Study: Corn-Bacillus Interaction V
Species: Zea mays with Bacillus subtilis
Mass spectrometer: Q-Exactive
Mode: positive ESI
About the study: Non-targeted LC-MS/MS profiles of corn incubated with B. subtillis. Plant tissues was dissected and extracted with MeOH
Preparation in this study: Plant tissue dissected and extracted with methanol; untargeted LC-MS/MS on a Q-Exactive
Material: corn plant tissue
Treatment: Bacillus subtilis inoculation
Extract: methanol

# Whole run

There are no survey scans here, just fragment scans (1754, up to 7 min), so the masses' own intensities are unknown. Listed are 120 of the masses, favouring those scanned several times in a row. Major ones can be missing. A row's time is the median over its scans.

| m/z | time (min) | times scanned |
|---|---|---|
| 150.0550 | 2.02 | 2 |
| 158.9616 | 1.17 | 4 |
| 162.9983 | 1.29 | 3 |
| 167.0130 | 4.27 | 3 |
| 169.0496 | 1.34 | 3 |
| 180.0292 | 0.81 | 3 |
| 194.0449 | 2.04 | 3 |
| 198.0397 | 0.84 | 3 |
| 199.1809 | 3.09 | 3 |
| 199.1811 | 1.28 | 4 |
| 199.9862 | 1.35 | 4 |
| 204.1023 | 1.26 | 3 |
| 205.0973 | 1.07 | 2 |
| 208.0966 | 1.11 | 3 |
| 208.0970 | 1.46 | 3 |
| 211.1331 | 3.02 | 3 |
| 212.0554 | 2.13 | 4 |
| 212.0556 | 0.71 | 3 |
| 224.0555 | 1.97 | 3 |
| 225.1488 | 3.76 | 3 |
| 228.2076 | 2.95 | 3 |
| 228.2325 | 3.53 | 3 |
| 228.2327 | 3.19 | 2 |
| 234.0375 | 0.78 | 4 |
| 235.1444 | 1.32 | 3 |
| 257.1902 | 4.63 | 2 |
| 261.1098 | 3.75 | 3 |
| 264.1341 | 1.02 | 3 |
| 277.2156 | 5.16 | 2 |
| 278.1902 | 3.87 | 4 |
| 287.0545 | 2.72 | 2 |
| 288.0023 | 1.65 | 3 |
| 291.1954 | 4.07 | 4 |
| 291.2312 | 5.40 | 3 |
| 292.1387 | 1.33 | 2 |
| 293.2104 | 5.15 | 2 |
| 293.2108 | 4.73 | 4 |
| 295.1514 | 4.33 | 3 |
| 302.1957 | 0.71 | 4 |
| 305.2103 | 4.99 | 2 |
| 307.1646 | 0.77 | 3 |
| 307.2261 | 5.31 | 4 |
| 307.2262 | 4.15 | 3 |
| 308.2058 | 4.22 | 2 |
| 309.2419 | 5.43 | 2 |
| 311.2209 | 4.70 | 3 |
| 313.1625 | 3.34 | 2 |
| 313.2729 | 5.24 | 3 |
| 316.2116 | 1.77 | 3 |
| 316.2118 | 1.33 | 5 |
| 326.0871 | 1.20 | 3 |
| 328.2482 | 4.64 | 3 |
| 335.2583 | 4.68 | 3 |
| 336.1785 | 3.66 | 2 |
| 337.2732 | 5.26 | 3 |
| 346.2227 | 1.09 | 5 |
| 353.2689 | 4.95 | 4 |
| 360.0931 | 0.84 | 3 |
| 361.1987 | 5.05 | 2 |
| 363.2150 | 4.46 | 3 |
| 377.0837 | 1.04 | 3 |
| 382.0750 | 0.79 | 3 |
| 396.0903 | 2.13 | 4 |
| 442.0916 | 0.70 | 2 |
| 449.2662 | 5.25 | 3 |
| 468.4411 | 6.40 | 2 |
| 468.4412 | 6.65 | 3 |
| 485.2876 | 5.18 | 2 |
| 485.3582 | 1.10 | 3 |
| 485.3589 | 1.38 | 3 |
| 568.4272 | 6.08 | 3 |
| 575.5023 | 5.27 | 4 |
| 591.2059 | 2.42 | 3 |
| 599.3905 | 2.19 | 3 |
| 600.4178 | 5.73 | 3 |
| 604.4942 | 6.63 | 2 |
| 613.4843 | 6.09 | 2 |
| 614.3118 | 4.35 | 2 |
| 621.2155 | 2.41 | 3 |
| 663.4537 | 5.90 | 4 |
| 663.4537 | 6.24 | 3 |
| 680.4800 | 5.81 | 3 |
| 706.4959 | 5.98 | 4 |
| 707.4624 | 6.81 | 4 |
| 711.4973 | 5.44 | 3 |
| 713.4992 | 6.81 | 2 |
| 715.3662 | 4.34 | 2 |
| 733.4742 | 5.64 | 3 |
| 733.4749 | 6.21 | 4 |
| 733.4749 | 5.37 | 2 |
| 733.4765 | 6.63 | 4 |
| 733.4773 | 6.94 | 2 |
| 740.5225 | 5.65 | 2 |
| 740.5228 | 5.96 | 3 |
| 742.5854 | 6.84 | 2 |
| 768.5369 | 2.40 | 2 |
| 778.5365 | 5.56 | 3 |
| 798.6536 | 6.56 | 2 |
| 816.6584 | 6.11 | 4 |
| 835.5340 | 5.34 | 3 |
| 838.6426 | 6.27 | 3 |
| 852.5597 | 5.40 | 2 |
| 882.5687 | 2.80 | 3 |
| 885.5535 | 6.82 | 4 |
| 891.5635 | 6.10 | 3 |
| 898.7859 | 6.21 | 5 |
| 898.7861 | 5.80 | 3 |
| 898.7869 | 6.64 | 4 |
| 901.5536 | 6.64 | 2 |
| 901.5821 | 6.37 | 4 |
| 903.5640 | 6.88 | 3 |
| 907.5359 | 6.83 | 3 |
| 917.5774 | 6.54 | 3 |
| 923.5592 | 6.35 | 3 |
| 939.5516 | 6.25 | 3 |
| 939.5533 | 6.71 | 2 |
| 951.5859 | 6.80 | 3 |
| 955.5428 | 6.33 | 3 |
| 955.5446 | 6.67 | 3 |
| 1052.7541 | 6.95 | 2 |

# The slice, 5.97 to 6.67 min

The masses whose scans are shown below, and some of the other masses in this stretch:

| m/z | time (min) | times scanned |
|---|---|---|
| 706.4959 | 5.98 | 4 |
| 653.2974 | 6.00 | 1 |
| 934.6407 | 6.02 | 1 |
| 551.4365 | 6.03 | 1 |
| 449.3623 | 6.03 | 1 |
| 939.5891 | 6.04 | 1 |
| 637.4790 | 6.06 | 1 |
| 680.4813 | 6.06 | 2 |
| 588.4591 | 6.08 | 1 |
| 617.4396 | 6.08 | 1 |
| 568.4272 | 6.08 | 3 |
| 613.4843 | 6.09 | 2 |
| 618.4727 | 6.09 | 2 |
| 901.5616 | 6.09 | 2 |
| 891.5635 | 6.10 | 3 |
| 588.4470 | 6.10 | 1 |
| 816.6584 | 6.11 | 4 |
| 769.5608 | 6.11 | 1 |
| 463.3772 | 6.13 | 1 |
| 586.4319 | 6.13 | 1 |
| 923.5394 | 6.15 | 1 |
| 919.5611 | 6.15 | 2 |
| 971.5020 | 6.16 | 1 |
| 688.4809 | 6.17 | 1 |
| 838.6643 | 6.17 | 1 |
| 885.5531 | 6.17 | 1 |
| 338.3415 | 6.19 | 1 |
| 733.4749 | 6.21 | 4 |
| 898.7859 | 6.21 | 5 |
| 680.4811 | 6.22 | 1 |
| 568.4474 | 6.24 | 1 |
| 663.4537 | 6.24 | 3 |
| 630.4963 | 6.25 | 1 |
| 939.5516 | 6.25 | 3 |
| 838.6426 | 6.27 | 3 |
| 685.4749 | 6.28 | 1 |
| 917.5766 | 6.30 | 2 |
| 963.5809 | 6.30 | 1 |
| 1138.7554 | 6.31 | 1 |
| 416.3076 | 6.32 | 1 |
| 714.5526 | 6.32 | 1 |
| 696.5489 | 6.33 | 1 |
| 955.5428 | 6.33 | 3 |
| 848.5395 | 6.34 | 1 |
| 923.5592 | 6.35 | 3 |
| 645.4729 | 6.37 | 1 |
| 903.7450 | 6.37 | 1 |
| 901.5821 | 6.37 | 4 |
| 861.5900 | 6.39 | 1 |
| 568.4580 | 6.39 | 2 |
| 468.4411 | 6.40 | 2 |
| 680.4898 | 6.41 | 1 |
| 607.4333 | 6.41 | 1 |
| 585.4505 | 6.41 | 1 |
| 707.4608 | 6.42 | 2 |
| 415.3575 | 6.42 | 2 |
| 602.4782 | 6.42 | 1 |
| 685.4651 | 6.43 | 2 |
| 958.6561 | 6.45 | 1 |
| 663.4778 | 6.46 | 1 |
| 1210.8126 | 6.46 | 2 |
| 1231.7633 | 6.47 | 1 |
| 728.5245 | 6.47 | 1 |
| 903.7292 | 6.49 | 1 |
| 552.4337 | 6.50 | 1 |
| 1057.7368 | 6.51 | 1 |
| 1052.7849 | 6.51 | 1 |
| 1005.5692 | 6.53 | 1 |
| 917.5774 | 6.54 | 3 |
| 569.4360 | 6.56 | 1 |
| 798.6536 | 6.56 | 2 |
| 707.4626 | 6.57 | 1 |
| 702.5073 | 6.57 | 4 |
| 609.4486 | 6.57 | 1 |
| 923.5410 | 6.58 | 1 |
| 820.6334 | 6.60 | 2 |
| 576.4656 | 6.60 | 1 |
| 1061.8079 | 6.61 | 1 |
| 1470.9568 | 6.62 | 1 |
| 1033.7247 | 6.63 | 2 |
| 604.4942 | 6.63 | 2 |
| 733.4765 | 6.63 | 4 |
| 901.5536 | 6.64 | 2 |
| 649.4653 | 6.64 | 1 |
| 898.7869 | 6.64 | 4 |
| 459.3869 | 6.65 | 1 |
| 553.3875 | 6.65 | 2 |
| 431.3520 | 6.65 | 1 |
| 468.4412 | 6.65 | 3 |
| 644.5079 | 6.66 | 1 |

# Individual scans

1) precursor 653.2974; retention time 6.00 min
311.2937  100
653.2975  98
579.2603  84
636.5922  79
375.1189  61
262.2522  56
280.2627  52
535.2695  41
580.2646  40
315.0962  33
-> Best ion formula, uncertain: C37H41N4O7+. A better scan would help confirm this.

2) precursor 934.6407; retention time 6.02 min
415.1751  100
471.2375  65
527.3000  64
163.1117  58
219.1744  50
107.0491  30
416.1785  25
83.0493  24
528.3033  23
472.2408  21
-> Likely CC(C)(C)c1cc(CCC(=O)OCC(CO)(COC(=O)CCc2cc(C(C)(C)C)c(O)c(C(C)(C)C)c2)COC(=O)CCc2cc(C(C)(C)C)c(O)c(C(C)(C)C)c2)cc(C(C)(C)C)c1O (C56H84O10, [M+NH4]+). Estimated probability 0.75.
Structure candidates for C56H84O10 [M+NH4]+, most likely first:
- CC(C)(C)c1cc(CCC(=O)OCC(CO)(COC(=O)CCc2cc(C(C)(C)C)c(O)c(C(C)(C)C)c2)COC(=O)CCc2cc(C(C)(C)C)c(O)c(C(C)(C)C)c2)cc(C(C)(C)C)c1O, p=0.75
- other, p=0.25
Peak assignments:
- m/z 527.3000 C31H43O7+
- m/z 471.2375 C27H35O7+
- m/z 415.1751 C23H27O7+
- m/z 219.1744 C15H23O+
- m/z 163.1117 C11H15O+
- m/z 107.0491 C7H7O+ hydroxybenzyl
- m/z 83.0493 C5H7O+

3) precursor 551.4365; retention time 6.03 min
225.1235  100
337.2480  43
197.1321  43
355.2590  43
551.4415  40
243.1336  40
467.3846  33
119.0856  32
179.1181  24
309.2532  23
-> By mass alone: 119.0856 C9H11+.

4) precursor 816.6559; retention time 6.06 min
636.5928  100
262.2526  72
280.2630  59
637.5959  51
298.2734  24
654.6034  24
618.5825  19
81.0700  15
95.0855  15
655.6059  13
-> C46H90NO10+; most likely C46H89NO10 as [M+H]+. No structure assigned. Estimated probability 0.85.
Peak assignments:
- m/z 655.6059 C44H79O3+
- m/z 654.6034 C40H80NO5+ (loss of C6H10O5)
- m/z 636.5928 C40H78NO4+ (loss of C6H12O6)
- m/z 618.5825 C40H76NO3+ (loss of C6H14O7)
- m/z 298.2734 C18H36NO2+
- m/z 280.2630 C18H34NO+
- m/z 262.2526 C18H32N+
- m/z 95.0855 C7H11+
- m/z 81.0700 C6H9+

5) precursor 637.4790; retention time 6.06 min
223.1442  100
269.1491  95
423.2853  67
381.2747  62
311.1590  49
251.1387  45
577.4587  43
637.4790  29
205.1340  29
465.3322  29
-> Losses from the precursor: C2H4O2 to 577.4587. Candidate ion formulas, none certain: C36H65N2O7+, score 0.53. If C36H65N2O7+: fragment formulas: 577.4587 C34H61N2O5+, 465.3322 C26H45N2O5+, 423.2853 C23H39N2O5+, 381.2747 C21H37N2O4+, 311.1590 C15H23N2O5+, 269.1491 C13H21N2O4+, 251.1387 C13H19N2O3+, 223.1442 C12H19N2O2+, 205.1340 C12H17N2O+.

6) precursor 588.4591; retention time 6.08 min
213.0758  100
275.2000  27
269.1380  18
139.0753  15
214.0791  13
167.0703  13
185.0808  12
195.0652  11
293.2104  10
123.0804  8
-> By mass alone: 123.0804 C8H11O+.

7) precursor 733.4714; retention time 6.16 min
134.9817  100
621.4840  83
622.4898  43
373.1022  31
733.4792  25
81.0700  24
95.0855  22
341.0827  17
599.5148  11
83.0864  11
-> By mass alone: 95.0855 C7H11+, 83.0864 C6H11+, 81.0700 C6H9+.

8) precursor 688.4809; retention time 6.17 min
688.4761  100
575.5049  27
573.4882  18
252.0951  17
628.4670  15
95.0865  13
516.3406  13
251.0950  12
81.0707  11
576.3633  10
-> By mass alone: 81.0707 C6H9+.

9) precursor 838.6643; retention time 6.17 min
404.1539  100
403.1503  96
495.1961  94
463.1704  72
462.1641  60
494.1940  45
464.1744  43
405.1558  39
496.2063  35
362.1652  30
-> Not annotated.

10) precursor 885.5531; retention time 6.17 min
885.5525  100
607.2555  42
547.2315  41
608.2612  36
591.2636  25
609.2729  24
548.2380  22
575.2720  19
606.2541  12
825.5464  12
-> C55H73N4O6+; most likely C55H72N4O6 as [M+H]+. No structure assigned. Estimated probability 0.80. Likely class: Tetrapyrroles and derivatives.
Peak assignments:
- m/z 885.5525 C55H73N4O6+ (precursor)
- m/z 825.5464 C54H71N3O4+•
- m/z 609.2729 C35H37N4O6+
- m/z 608.2612 C35H36N4O6+•
- m/z 607.2555 C35H35N4O6+
- m/z 591.2636 C37H37NO6+•
- m/z 547.2315 C33H31N4O4+

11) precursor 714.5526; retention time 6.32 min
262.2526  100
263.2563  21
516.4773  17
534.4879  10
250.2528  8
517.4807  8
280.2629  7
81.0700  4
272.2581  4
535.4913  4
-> A weak lead: HexCer 34:2;O3, C40H75NO9, [M+H]+. Estimated probability 0.52.
Peak assignments:
- m/z 534.4879 C34H64NO3+ (loss of C6H12O6)
- m/z 516.4773 C34H62NO2+ (loss of C6H14O7)
- m/z 280.2629 C18H34NO+
- m/z 272.2581 C16H34NO2+
- m/z 262.2526 C18H32N+
- m/z 250.2528 C17H32N+
- m/z 81.0700 C6H9+

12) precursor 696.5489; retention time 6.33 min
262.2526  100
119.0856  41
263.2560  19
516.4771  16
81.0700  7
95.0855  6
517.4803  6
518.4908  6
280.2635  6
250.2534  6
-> By mass alone: 119.0856 C9H11+, 95.0855 C7H11+, 81.0700 C6H9+.

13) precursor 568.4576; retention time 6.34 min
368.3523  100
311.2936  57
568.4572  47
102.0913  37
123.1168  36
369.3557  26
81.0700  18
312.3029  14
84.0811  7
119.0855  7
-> C33H62NO6+; most likely C33H61NO6 as [M+H]+. No structure assigned. Estimated probability 0.94. Likely class: Fatty Acyls.
Structure candidates for C33H61NO6 [M+H]+, most likely first:
- CCCCCCCCCCCCCCCCCC(=O)OCCN1C(C)(C)CC(OC(=O)CCC(=O)O)CC1(C)C (in silico), p=0.22
- other, p=0.78
Peak assignments:
- m/z 568.4572 C33H62NO6+ (precursor)
- m/z 368.3523 C23H46NO2+
- m/z 311.2936 C20H39O2+
- m/z 123.1168 C9H15+
- m/z 119.0855 C9H11+
- m/z 102.0913 C5H12NO+
- m/z 84.0811 C5H10N+
- m/z 81.0700 C6H9+

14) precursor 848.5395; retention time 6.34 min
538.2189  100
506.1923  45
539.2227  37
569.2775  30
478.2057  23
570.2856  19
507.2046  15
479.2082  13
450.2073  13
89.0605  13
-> Best ion formula, uncertain: C45H80NNaO10P+. Another ion of the same compound would help confirm this. Estimated probability 0.50.
Peak assignments:
- m/z 570.2856 C28H45NO9P+
- m/z 569.2775 C28H44NO9P+•
- m/z 538.2189 C24H38NNaO9P+
- m/z 506.1923 C23H34NNaO8P+

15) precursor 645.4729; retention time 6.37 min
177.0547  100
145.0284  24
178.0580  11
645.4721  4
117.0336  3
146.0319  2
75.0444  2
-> Best ion formula, uncertain: C39H65O7+. Estimated probability 0.87.
Peak assignments:
- m/z 645.4721 C39H65O7+ (precursor)
- m/z 177.0547 C10H9O3+
- m/z 145.0284 C9H5O2+

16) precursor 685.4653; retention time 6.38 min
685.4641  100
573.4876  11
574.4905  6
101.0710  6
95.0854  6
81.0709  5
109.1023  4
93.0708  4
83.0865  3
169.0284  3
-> By mass alone: 101.0710 C4H9N2O+, 95.0854 C7H11+.

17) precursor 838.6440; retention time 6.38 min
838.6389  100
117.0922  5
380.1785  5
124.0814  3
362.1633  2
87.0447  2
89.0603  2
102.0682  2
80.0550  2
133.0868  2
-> By mass alone: 89.0603 C4H9O2+, 87.0447 C4H7O2+.

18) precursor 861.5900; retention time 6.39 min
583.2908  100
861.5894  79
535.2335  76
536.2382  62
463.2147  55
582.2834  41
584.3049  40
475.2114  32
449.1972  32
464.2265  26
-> Unassigned.

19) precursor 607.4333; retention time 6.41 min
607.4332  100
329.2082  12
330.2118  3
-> Best ion formula, uncertain: C37H60NaO5+.
Peak assignments:
- m/z 607.4332 C37H60NaO5+ (precursor)
- m/z 329.2082 C19H30NaO3+

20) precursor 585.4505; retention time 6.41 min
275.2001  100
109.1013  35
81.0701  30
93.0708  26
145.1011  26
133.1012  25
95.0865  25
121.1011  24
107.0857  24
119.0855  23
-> Best ion formula, uncertain: C37H61O5+.
Peak assignments:
- m/z 275.2001 C18H27O2+
- m/z 145.1011 C11H13+
- m/z 133.1012 C10H13+
- m/z 121.1011 C9H13+
- m/z 119.0855 C9H11+
- m/z 109.1013 C8H13+
- m/z 107.0857 C8H11+
- m/z 95.0865 C7H11+
- m/z 93.0708 C7H9+
- m/z 81.0701 C6H9+

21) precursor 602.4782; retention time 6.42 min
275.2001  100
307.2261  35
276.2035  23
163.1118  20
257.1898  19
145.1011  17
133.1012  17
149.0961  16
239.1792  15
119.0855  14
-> Best ion formula, uncertain: C37H64NO5+. Estimated probability 0.56.
Peak assignments:
- m/z 307.2261 C19H31O3+
- m/z 275.2001 C18H27O2+
- m/z 257.1898 C18H25O+
- m/z 239.1792 C18H23+
- m/z 163.1118 C11H15O+
- m/z 149.0961 C10H13O+
- m/z 145.1011 C11H13+
- m/z 133.1012 C10H13+
- m/z 119.0855 C9H11+

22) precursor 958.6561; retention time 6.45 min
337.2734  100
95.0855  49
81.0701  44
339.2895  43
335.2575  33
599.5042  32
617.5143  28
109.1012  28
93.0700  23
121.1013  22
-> By mass alone: 121.1013 C9H13+, 109.1012 C8H13+, 95.0855 C7H11+, 93.0700 C7H9+, 81.0701 C6H9+.

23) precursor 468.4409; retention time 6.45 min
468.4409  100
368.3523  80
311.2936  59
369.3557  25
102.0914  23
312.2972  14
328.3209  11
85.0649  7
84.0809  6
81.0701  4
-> Tentatively CCCCCCCCCCCCCCCCCC(=O)OCCN1C(C)(C)CC(O)CC1(C)C or a related isomer (C29H57NO3, [M+H]+). Estimated probability 0.62. Likely class: Fatty Acyls.
Peak assignments:
- m/z 468.4409 C29H58NO3+ (precursor)
- m/z 368.3523 C23H46NO2+ (loss of C6H12O)
- m/z 328.3209 C20H42NO2+ (loss of C9H16O)
- m/z 311.2936 C20H39O2+ (loss of C9H19NO)
- m/z 102.0914 C5H12NO+
- m/z 85.0649 C5H9O+
- m/z 84.0809 C5H10N+
- m/z 81.0701 C6H9+

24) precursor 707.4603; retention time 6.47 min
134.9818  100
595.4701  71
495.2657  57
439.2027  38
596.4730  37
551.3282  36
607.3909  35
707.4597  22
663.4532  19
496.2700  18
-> C38H69NaO8P+; most likely C38H69O8P as [M+Na]+. No structure assigned.

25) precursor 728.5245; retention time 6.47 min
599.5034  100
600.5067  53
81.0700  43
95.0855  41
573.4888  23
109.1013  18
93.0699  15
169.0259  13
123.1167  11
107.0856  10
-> Likely CCCCCC=CCC=CCCCCCCCC(=O)OCC(COP(=O)(O)OC)OC(=O)CCCCCCCC=CCC=CCCCCC or a close isomer (C40H71O8P, [M+NH4]+). Estimated probability 0.72.
Peak assignments:
- m/z 599.5034 C39H67O4+
- m/z 573.4888 C37H65O4+ (loss of C3H10NO4P)
- m/z 169.0259 C4H10O5P+
- m/z 123.1167 C9H15+
- m/z 109.1013 C8H13+
- m/z 107.0856 C8H11+
- m/z 95.0855 C7H11+
- m/z 93.0699 C7H9+
- m/z 81.0700 C6H9+

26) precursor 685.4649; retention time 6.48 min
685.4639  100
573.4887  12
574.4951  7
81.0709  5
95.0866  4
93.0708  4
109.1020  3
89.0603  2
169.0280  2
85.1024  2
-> By mass alone: 109.1020 C8H13+, 89.0603 C4H9O2+.

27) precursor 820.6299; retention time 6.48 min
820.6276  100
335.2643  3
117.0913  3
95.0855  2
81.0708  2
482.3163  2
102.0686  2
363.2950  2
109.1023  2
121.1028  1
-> The ion is C46H87NNaO9+. Another ion of the same compound would help confirm this.

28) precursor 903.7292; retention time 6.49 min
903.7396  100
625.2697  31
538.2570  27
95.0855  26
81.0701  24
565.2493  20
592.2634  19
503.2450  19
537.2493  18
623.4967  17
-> Best ion formula, uncertain: C57H98NaO6+. What was isolated is the M+2 isotope of that ion.

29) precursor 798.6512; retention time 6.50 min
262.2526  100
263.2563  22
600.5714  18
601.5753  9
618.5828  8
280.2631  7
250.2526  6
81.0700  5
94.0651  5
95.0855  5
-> A weak lead: HexCer 40:2;O3, C46H87NO9, [M+H]+. Estimated probability 0.51.
Peak assignments:
- m/z 618.5828 C40H76NO3+ (loss of C6H12O6)
- m/z 601.5753 C37H77O5+ (loss of C9H11NO4)
- m/z 600.5714 C40H74NO2+ (loss of C6H14O7)
- m/z 280.2631 C18H34NO+
- m/z 262.2526 C18H32N+
- m/z 250.2526 C17H32N+
- m/z 95.0855 C7H11+
- m/z 94.0651 C6H8N+
- m/z 81.0700 C6H9+

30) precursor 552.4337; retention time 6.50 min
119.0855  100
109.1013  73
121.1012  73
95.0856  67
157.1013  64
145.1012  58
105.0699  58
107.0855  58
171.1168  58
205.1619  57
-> By mass alone: 171.1168 C13H15+, 157.1013 C12H13+, 145.1012 C11H13+, 121.1012 C9H13+, 119.0855 C9H11+, 109.1013 C8H13+, 107.0855 C8H11+, 105.0699 C8H9+, 95.0856 C7H11+.

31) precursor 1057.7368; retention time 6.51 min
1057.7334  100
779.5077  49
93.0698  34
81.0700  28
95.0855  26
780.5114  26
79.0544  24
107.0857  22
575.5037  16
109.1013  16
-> By mass alone: 109.1013 C8H13+, 107.0857 C8H11+, 95.0855 C7H11+, 93.0698 C7H9+, 81.0700 C6H9+, 79.0544 C6H7+.

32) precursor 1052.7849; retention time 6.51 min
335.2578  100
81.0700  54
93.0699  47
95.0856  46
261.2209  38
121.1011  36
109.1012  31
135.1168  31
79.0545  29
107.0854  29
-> By mass alone: 135.1168 C10H15+, 121.1011 C9H13+, 109.1012 C8H13+, 107.0854 C8H11+, 95.0856 C7H11+, 93.0699 C7H9+, 81.0700 C6H9+, 79.0545 C6H7+.

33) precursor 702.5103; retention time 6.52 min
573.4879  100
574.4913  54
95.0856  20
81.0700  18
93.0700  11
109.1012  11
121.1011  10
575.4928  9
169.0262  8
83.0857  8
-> Best ion formula, uncertain: C38H73NO8P+. Estimated probability 0.68.
Structure candidates for C38H69O8P [M+NH4]+, most likely first:
- CCC=CCC=CCC=CCCCCCCCC(=O)OC(COC(=O)CCCCCCCCCCCCCCC)COP(=O)(O)OC, p=0.13
- other, p=0.87
Peak assignments:
- m/z 573.4879 C37H65O4+
- m/z 169.0262 C4H10O5P+
- m/z 121.1011 C9H13+
- m/z 109.1012 C8H13+
- m/z 95.0856 C7H11+
- m/z 93.0700 C7H9+
- m/z 83.0857 C6H11+
- m/z 81.0700 C6H9+

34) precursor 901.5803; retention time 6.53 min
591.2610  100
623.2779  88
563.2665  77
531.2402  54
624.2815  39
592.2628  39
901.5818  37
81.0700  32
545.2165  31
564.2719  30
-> Best ion formula, uncertain: C56H77N4O6+. A better scan would help confirm this. Estimated probability 0.70.
Structure candidates for C56H76N4O6 [M+H]+, most likely first:
- C=CC1=C(C)C2=NC1=CC1=NC(=CC3=C(C)C4=C(O)C(OC)(C(=O)OC)C(=C5NC(=C2)C(C)C5CCC(=O)OCC=C(C)CCCC(C)CCCC(C)CCCC(C)C)C4=N3)C(CC)=C1C, p=0.12
- other, p=0.88
Peak assignments:
- m/z 901.5818 C56H77N4O6+ (precursor)
- m/z 591.2610 C35H35N4O5+
- m/z 563.2665 C34H35N4O4+
- m/z 545.2165 C33H29N4O4+
- m/z 531.2402 C33H31N4O3+
- m/z 81.0700 C6H9+

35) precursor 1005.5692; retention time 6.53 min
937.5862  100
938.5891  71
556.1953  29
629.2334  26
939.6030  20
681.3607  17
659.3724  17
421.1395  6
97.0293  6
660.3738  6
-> Unassigned.

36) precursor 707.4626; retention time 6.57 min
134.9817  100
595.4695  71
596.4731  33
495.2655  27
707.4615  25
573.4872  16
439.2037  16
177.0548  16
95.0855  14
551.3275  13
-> Best ion formula, uncertain: C38H69NaO8P+. A better scan would help confirm this. Estimated probability 0.78.
Structure candidates for C38H69O8P [M+Na]+, most likely first:
- CCC=CCC=CCC=CCCCCCCCC(=O)OC(COC(=O)CCCCCCCCCCCCCCC)COP(=O)(O)OC, p=0.12
- CCCC=CCC=CCCCCCCCC(=O)OC(COC(=O)CCCCCCCC=CCCCCCCCC)COP(=O)(O)OC, p=0.04
- CCC=CCC=CCC=CCCCCCCCCCC(=O)OC(COC(=O)CCCCCCCCCCCCC)COP(=O)(O)OC, p=0.04
- other, p=0.80
Peak assignments:
- m/z 707.4615 C38H69NaO8P+ (precursor)
- m/z 177.0548 C10H9O3+
- m/z 134.9817 CH5NaO4P+
- m/z 95.0855 C7H11+

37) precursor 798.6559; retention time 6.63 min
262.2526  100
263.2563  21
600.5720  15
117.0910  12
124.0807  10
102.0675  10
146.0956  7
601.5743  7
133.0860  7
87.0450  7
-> By mass alone: 146.0956 C10H12N+, 133.0860 C6H13O3+, 117.0910 C6H13O2+.

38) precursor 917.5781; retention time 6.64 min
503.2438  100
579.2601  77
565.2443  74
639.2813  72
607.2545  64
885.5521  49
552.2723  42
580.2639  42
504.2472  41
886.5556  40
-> Best ion formula, uncertain: C56H77N4O7+. Estimated probability 0.54.
Structure candidates for C56H76N4O7 [M+H]+, most likely first:
- C=Cc1c(C)c2cc3nc(c4c5nc(cc6[nH]c(cc1[nH]2)c(C)c6CC)C(C)=C5C(=O)OC4(OC)C(=O)OC)C(CCC(=O)OCC=C(C)CCCC(C)CCCC(C)CCCC(C)C)C3C, p=0.26
- C=Cc1c2[nH]c(c1C)C=C1N=C(C(=C(O)C(=O)OC)C3=NC(=CC4=NC(=C2)C(C)=C4CC)C(C)=C3C(=O)OC)C(CCC(=O)OCC=C(C)CCCC(C)CCCC(C)CCCC(C)C)C1C, p=0.04
- other, p=0.70
Peak assignments:
- m/z 886.5556 C55H74N4O6+•
- m/z 885.5521 C55H73N4O6+ (loss of CH4O)
- m/z 639.2813 C36H39N4O7+
- m/z 607.2545 C35H35N4O6+
- m/z 579.2601 C34H35N4O5+
- m/z 565.2443 C33H33N4O5+

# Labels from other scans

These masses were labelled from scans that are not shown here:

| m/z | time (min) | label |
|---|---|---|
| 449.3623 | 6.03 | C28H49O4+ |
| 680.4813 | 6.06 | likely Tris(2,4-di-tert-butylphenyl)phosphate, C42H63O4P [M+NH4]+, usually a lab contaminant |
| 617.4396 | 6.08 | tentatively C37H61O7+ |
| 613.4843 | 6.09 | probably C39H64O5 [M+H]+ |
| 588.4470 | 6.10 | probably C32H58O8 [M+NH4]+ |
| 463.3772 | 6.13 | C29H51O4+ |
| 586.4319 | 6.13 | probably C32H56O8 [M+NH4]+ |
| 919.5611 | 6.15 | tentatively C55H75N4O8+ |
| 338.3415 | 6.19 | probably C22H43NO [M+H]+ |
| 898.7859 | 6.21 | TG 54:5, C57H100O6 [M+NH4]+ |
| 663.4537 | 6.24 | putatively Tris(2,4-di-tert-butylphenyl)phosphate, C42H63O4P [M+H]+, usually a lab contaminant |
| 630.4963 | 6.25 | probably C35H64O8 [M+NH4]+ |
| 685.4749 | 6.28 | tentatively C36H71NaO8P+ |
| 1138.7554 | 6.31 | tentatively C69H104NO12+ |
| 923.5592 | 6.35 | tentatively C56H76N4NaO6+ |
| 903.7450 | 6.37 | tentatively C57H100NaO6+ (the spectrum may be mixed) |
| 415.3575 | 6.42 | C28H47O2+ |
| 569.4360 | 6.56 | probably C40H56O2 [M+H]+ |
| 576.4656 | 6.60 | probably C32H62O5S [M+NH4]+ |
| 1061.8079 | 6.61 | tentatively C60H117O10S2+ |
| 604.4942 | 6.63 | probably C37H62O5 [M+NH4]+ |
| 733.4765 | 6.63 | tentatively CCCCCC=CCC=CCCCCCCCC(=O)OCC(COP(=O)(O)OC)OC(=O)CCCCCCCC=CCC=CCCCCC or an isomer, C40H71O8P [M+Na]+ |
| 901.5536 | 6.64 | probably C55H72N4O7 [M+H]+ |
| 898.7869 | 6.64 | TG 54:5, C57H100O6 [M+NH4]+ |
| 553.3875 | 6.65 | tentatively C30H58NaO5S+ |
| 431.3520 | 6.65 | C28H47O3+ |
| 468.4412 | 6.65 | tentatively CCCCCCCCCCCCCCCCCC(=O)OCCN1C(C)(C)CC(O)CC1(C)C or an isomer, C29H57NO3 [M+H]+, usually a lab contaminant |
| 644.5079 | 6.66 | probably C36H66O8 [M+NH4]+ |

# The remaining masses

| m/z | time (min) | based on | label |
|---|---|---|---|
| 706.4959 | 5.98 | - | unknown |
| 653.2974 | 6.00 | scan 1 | tentatively C37H41N4O7+ |
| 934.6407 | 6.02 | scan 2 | likely CC(C)(C)c1cc(CCC(=O)OCC(CO)(COC(=O)CCc2cc(C(C)(C)C)c(O)c(C(C)(C)C)c2)COC(=O)CCc2cc(C(C)(C)C)c(O)c(C(C)(C)C)c2)cc(C(C)(C)C)c1O, C56H84O10 [M+NH4]+, usually a lab contaminant |
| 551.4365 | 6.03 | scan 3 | unknown |
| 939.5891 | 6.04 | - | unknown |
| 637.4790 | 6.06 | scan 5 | unknown |
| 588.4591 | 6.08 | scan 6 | unknown |
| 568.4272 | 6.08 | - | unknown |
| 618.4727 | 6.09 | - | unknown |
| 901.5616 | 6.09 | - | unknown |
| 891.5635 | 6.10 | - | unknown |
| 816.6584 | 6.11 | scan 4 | probably C46H89NO10 [M+H]+ |
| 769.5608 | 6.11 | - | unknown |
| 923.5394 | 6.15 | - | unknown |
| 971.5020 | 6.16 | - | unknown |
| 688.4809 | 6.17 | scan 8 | unknown |
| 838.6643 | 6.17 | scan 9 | unknown |
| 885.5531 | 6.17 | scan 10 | probably C55H72N4O6 [M+H]+ |
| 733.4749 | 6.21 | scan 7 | unknown |
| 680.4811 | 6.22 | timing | probably [M+NH4]+ of the molecule that gives 663.4537 (putatively Tris(2,4-di-tert-butylphenyl)phosphate), usually a lab contaminant |
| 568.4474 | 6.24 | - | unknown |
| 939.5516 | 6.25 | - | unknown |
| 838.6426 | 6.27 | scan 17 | unknown |
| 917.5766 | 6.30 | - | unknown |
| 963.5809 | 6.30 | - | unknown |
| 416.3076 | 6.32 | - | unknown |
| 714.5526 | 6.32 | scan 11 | tentatively HexCer 34:2;O3, C40H75NO9 [M+H]+ |
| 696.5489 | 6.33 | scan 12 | unknown |
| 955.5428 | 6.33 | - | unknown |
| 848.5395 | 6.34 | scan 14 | tentatively C45H80NNaO10P+ |
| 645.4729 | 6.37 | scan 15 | tentatively C39H65O7+ |
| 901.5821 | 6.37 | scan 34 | tentatively C56H77N4O6+ |
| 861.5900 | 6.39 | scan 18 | unknown |
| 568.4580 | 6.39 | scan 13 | probably C33H61NO6 [M+H]+ |
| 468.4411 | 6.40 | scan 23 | tentatively CCCCCCCCCCCCCCCCCC(=O)OCCN1C(C)(C)CC(O)CC1(C)C or an isomer, C29H57NO3 [M+H]+, usually a lab contaminant |
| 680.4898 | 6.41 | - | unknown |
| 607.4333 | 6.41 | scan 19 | tentatively C37H60NaO5+ |
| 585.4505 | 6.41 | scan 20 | tentatively C37H61O5+ |
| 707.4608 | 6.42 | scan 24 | probably C38H69O8P [M+Na]+ |
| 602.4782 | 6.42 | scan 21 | tentatively C37H64NO5+ |
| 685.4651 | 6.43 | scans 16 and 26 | unknown |
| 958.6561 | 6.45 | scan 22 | unknown |
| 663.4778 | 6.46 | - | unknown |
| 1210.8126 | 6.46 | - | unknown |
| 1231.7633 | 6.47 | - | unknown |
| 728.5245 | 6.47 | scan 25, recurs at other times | likely CCCCCC=CCC=CCCCCCCCC(=O)OCC(COP(=O)(O)OC)OC(=O)CCCCCCCC=CCC=CCCCCC or an isomer, C40H71O8P [M+NH4]+ (perhaps background, or a peak's tail) |
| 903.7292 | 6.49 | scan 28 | perhaps an isotope peak of C57H98NaO6+ |
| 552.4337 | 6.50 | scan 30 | unknown |
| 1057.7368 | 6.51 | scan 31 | unknown |
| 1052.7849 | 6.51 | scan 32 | unknown |
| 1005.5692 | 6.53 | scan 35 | unknown |
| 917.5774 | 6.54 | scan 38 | tentatively C56H77N4O7+ |
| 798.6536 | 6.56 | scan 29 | tentatively HexCer 40:2;O3, C46H87NO9 [M+H]+ |
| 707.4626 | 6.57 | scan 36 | tentatively C38H69NaO8P+ |
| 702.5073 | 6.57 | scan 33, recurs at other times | tentatively C38H73NO8P+ (perhaps background, or a peak's tail) |
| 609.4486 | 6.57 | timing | probably [M+Na]+ of the molecule that gives 604.4942 (C37H62O5) |
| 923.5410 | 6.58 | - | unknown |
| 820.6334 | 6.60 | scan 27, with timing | probably [M+Na]+ of the molecule that gives 798.6536 (tentatively HexCer 40:2;O3) |
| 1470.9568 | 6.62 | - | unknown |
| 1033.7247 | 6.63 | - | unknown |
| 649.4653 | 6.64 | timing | probably [M+Na]+ of the molecule that gives 644.5079 (C36H66O8) |
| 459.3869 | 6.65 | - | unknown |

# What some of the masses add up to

- At 6.24 min, 2 masses probably come from one molecule, putatively Tris(2,4-di-tert-butylphenyl)phosphate (C42H63O4P), usually a lab contaminant: 663.4537 [M+H]+ and 680.4811 [M+NH4]+.
- At 6.56 min, 2 masses probably come from one molecule, tentatively HexCer 40:2;O3 (C46H87NO9): 798.6536 [M+H]+ and 820.6334 [M+Na]+.
- At 6.63 min, 2 masses probably come from one molecule, C37H62O5: 604.4942 [M+NH4]+ and 609.4486 [M+Na]+.
- At 6.66 min, 2 masses probably come from one molecule, C36H66O8: 644.5079 [M+NH4]+ and 649.4653 [M+Na]+.